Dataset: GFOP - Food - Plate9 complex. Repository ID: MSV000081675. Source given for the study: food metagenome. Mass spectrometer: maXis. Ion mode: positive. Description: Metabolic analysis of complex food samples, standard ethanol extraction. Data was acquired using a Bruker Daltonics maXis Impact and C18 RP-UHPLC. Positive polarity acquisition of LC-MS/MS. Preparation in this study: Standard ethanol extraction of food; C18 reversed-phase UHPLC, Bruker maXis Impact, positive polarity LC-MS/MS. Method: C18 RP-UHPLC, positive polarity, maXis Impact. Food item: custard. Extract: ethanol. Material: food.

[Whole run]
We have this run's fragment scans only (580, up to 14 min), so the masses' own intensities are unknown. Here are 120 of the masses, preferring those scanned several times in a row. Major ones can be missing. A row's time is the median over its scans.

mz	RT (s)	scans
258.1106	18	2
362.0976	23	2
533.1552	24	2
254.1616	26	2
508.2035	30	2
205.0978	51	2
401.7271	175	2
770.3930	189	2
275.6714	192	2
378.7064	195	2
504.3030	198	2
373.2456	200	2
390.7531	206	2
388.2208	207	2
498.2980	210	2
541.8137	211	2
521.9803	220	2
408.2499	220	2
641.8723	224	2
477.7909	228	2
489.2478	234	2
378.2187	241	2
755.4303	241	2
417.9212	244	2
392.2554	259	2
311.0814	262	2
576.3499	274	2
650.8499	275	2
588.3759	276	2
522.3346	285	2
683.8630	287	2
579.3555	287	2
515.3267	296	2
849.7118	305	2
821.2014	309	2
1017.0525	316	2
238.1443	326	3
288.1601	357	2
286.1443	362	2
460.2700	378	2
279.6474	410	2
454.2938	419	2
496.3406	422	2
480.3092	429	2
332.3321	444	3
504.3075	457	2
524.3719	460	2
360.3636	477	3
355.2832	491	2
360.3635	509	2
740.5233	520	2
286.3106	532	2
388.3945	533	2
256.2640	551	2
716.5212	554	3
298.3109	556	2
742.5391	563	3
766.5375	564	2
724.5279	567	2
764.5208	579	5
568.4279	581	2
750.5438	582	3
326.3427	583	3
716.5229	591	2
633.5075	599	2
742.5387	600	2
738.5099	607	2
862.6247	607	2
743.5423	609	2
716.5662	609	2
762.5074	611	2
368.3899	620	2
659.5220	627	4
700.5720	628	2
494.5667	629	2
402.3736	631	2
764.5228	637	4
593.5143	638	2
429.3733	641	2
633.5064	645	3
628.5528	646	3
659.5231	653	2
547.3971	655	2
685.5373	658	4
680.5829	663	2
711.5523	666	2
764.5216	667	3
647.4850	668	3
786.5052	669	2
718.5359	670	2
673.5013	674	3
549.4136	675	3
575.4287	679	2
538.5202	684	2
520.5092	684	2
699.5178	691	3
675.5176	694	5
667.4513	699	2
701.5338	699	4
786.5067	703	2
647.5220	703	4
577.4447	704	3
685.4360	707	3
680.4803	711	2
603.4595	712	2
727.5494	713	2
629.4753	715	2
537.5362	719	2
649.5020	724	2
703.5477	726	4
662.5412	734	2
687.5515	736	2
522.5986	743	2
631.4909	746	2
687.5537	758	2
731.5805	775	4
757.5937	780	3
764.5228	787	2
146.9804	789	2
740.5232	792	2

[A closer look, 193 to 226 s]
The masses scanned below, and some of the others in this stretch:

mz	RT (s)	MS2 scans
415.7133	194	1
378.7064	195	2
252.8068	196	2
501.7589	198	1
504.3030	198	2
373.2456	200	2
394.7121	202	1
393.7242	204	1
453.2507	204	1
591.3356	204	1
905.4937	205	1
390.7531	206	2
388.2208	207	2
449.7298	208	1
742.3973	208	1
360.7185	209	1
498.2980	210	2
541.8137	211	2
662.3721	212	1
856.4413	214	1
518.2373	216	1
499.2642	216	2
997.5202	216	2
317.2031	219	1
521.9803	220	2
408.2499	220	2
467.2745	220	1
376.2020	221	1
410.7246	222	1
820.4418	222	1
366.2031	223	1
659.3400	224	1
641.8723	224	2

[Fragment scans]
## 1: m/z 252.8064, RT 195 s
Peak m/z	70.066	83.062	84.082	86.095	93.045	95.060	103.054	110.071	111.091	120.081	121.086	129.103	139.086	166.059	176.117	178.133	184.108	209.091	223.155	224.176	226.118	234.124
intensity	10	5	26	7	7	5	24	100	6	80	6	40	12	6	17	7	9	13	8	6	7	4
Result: Not annotated.

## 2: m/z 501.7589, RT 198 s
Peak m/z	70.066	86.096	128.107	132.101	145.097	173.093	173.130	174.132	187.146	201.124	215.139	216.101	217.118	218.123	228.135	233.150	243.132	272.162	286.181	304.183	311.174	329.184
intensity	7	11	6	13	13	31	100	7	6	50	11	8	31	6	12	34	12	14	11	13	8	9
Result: Low-mass fragments fit 145.097 C6H13N2O2+, 128.107 C7H14NO+.

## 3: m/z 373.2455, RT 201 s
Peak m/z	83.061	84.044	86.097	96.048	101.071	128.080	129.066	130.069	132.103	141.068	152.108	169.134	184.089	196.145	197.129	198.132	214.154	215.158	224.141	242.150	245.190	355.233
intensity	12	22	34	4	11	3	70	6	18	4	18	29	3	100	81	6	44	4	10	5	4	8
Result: Ion C17H33N4O5+, likely [M+H]+ of C17H32N4O5; structure open. Class: Carboxylic acids and derivatives.
Structure candidates for C17H32N4O5 [M+H]+, most likely first: Gln-Ile-Leu, CCC(C)C(NC(=O)C(N)CCC(N)=O)C(=O)NC(CC(C)C)C(=O)O: 13%; Gln-Leu-Leu, CC(C)CC(NC(=O)C(CC(C)C)NC(=O)C(N)CCC(N)=O)C(=O)O: 12%; Gln-Leu-Ile, CCC(C)C(NC(=O)C(CC(C)C)NC(=O)C(N)CCC(N)=O)C(=O)O: 8%; Gln-Ile-Ile, CCC(C)C(NC(=O)C(NC(=O)C(N)CCC(N)=O)C(C)CC)C(=O)O: 6%; other: 61%
Annotated peaks: 83.061 = C4H7N2+; 84.044 = C4H6NO+; 86.097 = C5H12N+; 101.071 = C4H9N2O+; 129.066 = C5H9N2O2+; 132.103 = C6H14NO2+; 152.108 = C9H14NO+; 169.134 = C9H17N2O+; 196.145 = C10H18N3O+; 197.129 = C10H17N2O2+; 214.154 = C10H20N3O2+; 224.141 = C11H18N3O2+; 242.150 = C11H20N3O3+

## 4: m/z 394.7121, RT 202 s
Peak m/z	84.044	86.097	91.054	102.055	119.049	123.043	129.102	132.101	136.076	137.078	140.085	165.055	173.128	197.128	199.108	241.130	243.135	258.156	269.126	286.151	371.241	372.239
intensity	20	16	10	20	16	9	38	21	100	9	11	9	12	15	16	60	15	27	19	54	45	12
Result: Low-mass fragments fit 136.076 C8H10NO+, 129.102 C6H13N2O+, 102.055 C4H8NO2+, 91.054 C7H7+, 84.044 C4H6NO+. Often a marker: 136.076 (tyrosine immonium), 84.044 (glutamate or glutamine fragment); isomers are possible.

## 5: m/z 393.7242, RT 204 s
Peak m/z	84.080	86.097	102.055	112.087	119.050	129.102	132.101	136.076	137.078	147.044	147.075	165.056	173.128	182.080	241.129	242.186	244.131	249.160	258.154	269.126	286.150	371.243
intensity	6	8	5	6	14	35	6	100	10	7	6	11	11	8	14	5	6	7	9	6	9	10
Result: Low-mass fragments fit 136.076 C8H10NO+, 129.102 C6H13N2O+, 112.087 C5H10N3+, 102.055 C4H8NO2+, 86.097 C5H12N+. Often a marker: 136.076 (tyrosine immonium); isomers are possible.

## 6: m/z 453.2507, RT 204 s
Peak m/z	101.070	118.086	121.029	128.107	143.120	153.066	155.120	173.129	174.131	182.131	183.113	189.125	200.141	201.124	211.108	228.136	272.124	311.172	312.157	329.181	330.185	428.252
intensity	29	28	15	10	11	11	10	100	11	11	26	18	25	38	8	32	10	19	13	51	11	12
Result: Low-mass fragments fit 173.129 C8H17N2O2+, 153.066 C7H9N2O2+, 128.107 C7H14NO+.

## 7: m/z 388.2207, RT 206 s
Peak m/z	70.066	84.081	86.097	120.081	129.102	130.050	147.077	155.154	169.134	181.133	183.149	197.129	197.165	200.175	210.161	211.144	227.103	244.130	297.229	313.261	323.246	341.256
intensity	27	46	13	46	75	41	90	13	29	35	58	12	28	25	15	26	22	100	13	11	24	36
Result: Low-mass fragments fit 169.134 C9H17N2O+, 155.154 C9H19N2+, 147.077 C5H11N2O3+, 130.050 C5H8NO3+, 129.102 C6H13N2O+, 120.081 C8H10N+, 86.097 C5H12N+, 84.081 C5H10N+. Often a marker: 120.081 (phenylalanine immonium), 84.081 (lysine or pipecolate immonium); isomers are possible.

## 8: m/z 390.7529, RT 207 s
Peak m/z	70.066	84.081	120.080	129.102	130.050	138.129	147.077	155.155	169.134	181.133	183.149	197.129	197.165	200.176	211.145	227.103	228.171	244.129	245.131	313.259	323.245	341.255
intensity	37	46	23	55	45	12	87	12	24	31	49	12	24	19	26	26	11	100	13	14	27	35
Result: Low-mass fragments fit 169.134 C9H17N2O+, 155.155 C9H19N2+, 147.077 C5H11N2O3+, 138.129 C9H16N+, 130.050 C5H8NO3+, 129.102 C6H13N2O+, 84.081 C5H10N+, 70.066 C4H8N+. Often a marker: 84.081 (lysine or pipecolate immonium), 70.066 (proline immonium); isomers are possible.

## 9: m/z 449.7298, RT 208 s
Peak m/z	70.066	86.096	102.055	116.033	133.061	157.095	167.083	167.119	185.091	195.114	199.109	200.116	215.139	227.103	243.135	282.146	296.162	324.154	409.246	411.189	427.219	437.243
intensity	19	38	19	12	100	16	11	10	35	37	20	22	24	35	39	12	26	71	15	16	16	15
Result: Low-mass fragments fit 102.055 C4H8NO2+, 86.096 C5H12N+, 70.066 C4H8N+. Often a marker: 86.096 (leucine or isoleucine immonium), 70.066 (proline immonium); isomers are possible.

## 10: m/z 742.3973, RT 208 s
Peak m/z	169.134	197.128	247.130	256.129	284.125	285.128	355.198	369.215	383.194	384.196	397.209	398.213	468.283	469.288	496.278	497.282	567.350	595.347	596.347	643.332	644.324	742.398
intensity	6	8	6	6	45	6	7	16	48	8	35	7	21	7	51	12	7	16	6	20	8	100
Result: Tentatively CCC(C)C(NC(=O)C(CCC(=O)O)NC(=O)CNC(=O)C1CCCN1C(=O)C(N)C(C)C)C(=O)NC(C(=O)NC(CCC(=O)O)C(=O)O)C(C)C or a related isomer (C33H55N7O12, [M+H]+).
Annotated peaks: 169.134 = C9H17N2O+; 197.128 = C8H15N5O+•; 247.130 = C10H19N2O5+; 256.129 = C11H18N3O4+; 284.125 = C12H18N3O5+; 383.194 = C17H27N4O6+; 468.283 = C22H38N5O6+; 596.347 = C32H46N5O6+; 643.332 = C28H47N6O11+ loss of C5H9NO; 644.324 = C27H46N7O11+ loss of C6H10O; 742.398 = C33H56N7O12+ precursor

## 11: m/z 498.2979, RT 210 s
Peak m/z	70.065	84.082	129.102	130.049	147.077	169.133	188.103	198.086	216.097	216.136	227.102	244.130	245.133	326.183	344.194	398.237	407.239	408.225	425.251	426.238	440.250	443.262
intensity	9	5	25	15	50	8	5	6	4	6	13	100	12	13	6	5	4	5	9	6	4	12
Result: Low-mass fragments fit 147.077 C5H11N2O3+, 129.102 C6H13N2O+, 70.065 C4H8N+.

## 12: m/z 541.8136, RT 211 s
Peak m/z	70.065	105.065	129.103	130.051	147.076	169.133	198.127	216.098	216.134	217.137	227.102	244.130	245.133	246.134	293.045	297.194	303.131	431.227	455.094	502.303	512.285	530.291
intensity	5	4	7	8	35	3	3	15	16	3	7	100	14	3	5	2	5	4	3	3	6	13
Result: Low-mass fragments fit 129.103 C6H13N2O+, 70.065 C4H8N+.

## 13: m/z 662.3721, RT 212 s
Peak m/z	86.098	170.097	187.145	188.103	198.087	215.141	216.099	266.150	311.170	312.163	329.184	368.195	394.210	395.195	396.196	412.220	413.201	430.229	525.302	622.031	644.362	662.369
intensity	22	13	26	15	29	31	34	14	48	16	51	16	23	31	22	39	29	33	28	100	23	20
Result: Losses from the precursor: H2O to 644.362. Low-mass fragments fit 170.097 C12H12N+.

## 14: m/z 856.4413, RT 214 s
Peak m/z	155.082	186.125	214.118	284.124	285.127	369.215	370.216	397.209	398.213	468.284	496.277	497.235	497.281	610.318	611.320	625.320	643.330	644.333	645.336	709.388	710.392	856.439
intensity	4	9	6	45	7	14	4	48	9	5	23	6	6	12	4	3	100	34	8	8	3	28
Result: Ion C37H62N9O14+, likely [M+H]+ of C37H61N9O14; structure open. Class: Carboxylic acids and derivatives.
Structure candidates for C37H61N9O14 [M+H]+, most likely first: CCC(C)C(NC(=O)C(CCC(=O)O)NC(=O)CNC(=O)C1CCCN1C(=O)C(NC(=O)C(N)CC(N)=O)C(C)C)C(=O)NC(C(=O)NC(CCC(=O)O)C(=O)O)C(C)C (in silico): 7%; CC(C)CC(NC(=O)C(CCC(=O)O)NC(=O)CNC(=O)C1CCCN1C(=O)C(NC(=O)C(N)CC(N)=O)C(C)C)C(=O)NC(C(=O)NC(CCC(=O)O)C(=O)O)C(C)C (in silico): 4%; other: 89%
Annotated peaks: 155.082 = C7H11N2O2+; 186.125 = C8H16N3O2+; 214.118 = C9H16N3O3+; 284.124 = C12H18N3O5+; 497.235 = C20H37N2O12+; 643.330 = C28H47N6O11+; 856.439 = C37H62N9O14+ precursor

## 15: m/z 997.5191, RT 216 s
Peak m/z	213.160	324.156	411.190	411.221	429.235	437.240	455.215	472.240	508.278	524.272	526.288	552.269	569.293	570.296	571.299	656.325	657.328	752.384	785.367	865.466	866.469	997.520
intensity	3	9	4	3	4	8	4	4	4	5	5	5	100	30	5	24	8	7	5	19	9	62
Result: Tentative composition C42H74N10NaO16+. Another ion of the same compound would help confirm this.

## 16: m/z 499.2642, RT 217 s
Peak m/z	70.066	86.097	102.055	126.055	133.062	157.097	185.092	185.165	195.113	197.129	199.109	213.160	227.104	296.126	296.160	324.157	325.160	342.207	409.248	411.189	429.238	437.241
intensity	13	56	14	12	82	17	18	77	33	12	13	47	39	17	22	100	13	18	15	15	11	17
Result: Low-mass fragments fit 126.055 C6H8NO2+, 102.055 C4H8NO2+, 86.097 C5H12N+. Often a marker: 86.097 (leucine or isoleucine immonium); isomers are possible.

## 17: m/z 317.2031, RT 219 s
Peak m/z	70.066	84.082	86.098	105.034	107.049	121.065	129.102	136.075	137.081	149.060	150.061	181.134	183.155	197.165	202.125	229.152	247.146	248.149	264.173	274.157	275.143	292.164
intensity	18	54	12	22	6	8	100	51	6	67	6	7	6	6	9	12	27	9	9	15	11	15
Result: Low-mass fragments fit 107.049 C7H7O+.

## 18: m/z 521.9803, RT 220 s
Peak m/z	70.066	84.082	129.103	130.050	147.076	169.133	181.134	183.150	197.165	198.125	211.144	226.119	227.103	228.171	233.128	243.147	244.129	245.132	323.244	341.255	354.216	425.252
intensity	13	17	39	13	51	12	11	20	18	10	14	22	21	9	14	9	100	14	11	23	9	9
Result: Low-mass fragments fit 147.076 C5H11N2O3+, 130.050 C5H8NO3+, 129.103 C6H13N2O+, 70.066 C4H8N+.

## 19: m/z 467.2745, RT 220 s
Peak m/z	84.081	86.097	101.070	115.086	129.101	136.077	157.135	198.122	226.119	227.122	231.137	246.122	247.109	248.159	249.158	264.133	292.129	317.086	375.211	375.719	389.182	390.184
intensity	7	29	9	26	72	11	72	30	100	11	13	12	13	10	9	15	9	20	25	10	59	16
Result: Low-mass fragments fit 115.086 C5H11N2O+, 86.097 C5H12N+, 84.081 C5H10N+. Often a marker: 86.097 (leucine or isoleucine immonium); isomers are possible.

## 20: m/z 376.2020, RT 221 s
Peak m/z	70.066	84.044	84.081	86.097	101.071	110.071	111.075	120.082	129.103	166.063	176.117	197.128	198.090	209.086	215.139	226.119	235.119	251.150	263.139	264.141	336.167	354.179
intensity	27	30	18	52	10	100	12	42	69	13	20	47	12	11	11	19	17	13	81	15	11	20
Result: Candidate ion formulas, none certain: C15H30N5O4S+ 0.19. Low-mass fragments fit 129.103 C6H13N2O+, 120.082 C8H10N+, 110.071 C5H8N3+, 101.071 C4H9N2O+, 86.097 C5H12N+, 84.081 C5H10N+, 84.044 C4H6NO+. Often a marker: 120.082 (phenylalanine immonium), 110.071 (histidine immonium), 86.097 (leucine or isoleucine immonium); isomers are possible.

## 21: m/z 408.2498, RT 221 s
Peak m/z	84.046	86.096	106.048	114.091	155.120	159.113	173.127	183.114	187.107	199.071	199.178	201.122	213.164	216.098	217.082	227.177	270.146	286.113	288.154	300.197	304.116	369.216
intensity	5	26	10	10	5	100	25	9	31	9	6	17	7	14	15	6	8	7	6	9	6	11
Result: Tentative composition C21H34N3O5+.
Structure candidates for C21H33N3O5 [M+H]+, most likely first: Leu-Leu-Tyr, CC(C)CC(N)C(=O)NC(CC(C)C)C(=O)NC(Cc1ccc(O)cc1)C(=O)O: 5%; Leu-Ile-Tyr, CCC(C)C(NC(=O)C(N)CC(C)C)C(=O)NC(Cc1ccc(O)cc1)C(=O)O: 4%; Ile-Leu-Tyr, CCC(C)C(N)C(=O)NC(CC(C)C)C(=O)NC(Cc1ccc(O)cc1)C(=O)O: 3%; Ile-Ile-Tyr, CCC(C)C(N)C(=O)NC(C(=O)NC(Cc1ccc(O)cc1)C(=O)O)C(C)CC: 3%; other: 85%
Annotated peaks: 86.096 = C5H12N+; 114.091 = C6H12NO+; 159.113 = C7H15N2O2+; 183.114 = C9H15N2O2+; 187.107 = C8H15N2O3+; 199.071 = C8H11N2O4+; 213.164 = C16H21+; 216.098 = C8H14N3O4+; 217.082 = C8H13N2O5+; 227.177 = C12H23N2O2+; 270.146 = C12H20N3O4+; 300.197 = C19H26NO2+

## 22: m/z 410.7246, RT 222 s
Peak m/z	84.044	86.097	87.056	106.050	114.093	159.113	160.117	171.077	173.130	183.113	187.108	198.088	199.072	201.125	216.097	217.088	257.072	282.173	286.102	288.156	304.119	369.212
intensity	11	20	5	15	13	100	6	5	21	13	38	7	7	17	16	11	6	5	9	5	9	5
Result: Low-mass fragments fit 159.113 C7H15N2O2+, 106.050 C3H8NO3+, 86.097 C5H12N+, 84.044 C4H6NO+. Often a marker: 86.097 (leucine or isoleucine immonium); isomers are possible.

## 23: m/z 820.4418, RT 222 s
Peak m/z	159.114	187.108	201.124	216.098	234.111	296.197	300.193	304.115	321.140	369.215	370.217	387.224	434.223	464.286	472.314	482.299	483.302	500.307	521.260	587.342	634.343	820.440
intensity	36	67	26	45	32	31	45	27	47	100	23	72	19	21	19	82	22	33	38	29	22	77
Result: No confident match or formula.

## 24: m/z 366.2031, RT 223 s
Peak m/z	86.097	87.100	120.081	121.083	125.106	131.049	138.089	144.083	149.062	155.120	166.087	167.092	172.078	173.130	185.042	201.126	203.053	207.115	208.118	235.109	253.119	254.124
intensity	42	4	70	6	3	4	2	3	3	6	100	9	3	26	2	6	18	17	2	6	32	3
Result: Ion C18H28N3O5+, likely [M+H]+ of C18H27N3O5; structure open. Class: Polypeptides.
Structure candidates for C18H27N3O5 [M+H]+, most likely first: Leu-Ser-Phe, CC(C)CC(N)C(=O)NC(CO)C(=O)NC(Cc1ccccc1)C(=O)O: 21%; Ile-Ser-Phe, CCC(C)C(N)C(=O)NC(CO)C(=O)NC(Cc1ccccc1)C(=O)O: 9%; other: 70%
Annotated peaks: 86.097 = C5H12N+; 120.081 = C8H10N+; 166.087 = C9H12NO2+; 203.053 = C6H9N3O5+•; 235.109 = C12H15N2O3+; 253.119 = C12H17N2O4+

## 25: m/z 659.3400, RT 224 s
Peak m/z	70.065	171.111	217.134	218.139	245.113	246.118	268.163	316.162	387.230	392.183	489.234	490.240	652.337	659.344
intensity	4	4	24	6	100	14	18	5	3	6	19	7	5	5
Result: Likely CC(NC(=O)C(N)C(C)C)C(=O)N1CCCC1C(=O)NC(Cc1ccccc1)C(=O)N1CCCC1C(=O)NC(CCC(=O)O)C(=O)O or a close isomer (C32H46N6O9, [M+H]+). Class: Carboxylic acids and derivatives.
Annotated peaks: 217.134 = C13H17N2O+; 245.113 = C10H17N2O5+; 316.162 = C12H22N5O5+; 392.183 = C19H26N3O6+; 489.234 = C24H33N4O7+; 659.344 = C32H47N6O9+ precursor

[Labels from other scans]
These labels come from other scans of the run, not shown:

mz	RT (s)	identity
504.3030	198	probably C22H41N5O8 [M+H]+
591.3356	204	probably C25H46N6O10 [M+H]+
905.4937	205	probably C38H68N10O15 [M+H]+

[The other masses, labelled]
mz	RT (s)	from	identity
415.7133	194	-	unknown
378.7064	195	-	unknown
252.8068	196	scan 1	unknown
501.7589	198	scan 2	unknown
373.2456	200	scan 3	probably C17H32N4O5 [M+H]+
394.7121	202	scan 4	unknown
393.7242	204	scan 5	unknown
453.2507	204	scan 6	unknown
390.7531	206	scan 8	unknown
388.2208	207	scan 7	unknown
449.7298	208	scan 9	unknown
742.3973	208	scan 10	tentatively CCC(C)C(NC(=O)C(CCC(=O)O)NC(=O)CNC(=O)C1CCCN1C(=O)C(N)C(C)C)C(=O)NC(C(=O)NC(CCC(=O)O)C(=O)O)C(C)C or an isomer, C33H55N7O12 [M+H]+
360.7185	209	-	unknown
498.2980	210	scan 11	unknown
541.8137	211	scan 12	unknown
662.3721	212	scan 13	unknown
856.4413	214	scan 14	probably C37H61N9O14 [M+H]+
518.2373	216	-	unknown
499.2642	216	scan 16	unknown
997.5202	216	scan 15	tentatively C42H74N10NaO16+
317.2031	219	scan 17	unknown
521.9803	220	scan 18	unknown
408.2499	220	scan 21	tentatively C21H34N3O5+
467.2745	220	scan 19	unknown
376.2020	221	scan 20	unknown
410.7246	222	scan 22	unknown
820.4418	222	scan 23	unknown
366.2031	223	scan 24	probably C18H27N3O5 [M+H]+
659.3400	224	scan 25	likely CC(NC(=O)C(N)C(C)C)C(=O)N1CCCC1C(=O)NC(Cc1ccccc1)C(=O)N1CCCC1C(=O)NC(CCC(=O)O)C(=O)O or an isomer, C32H46N6O9 [M+H]+
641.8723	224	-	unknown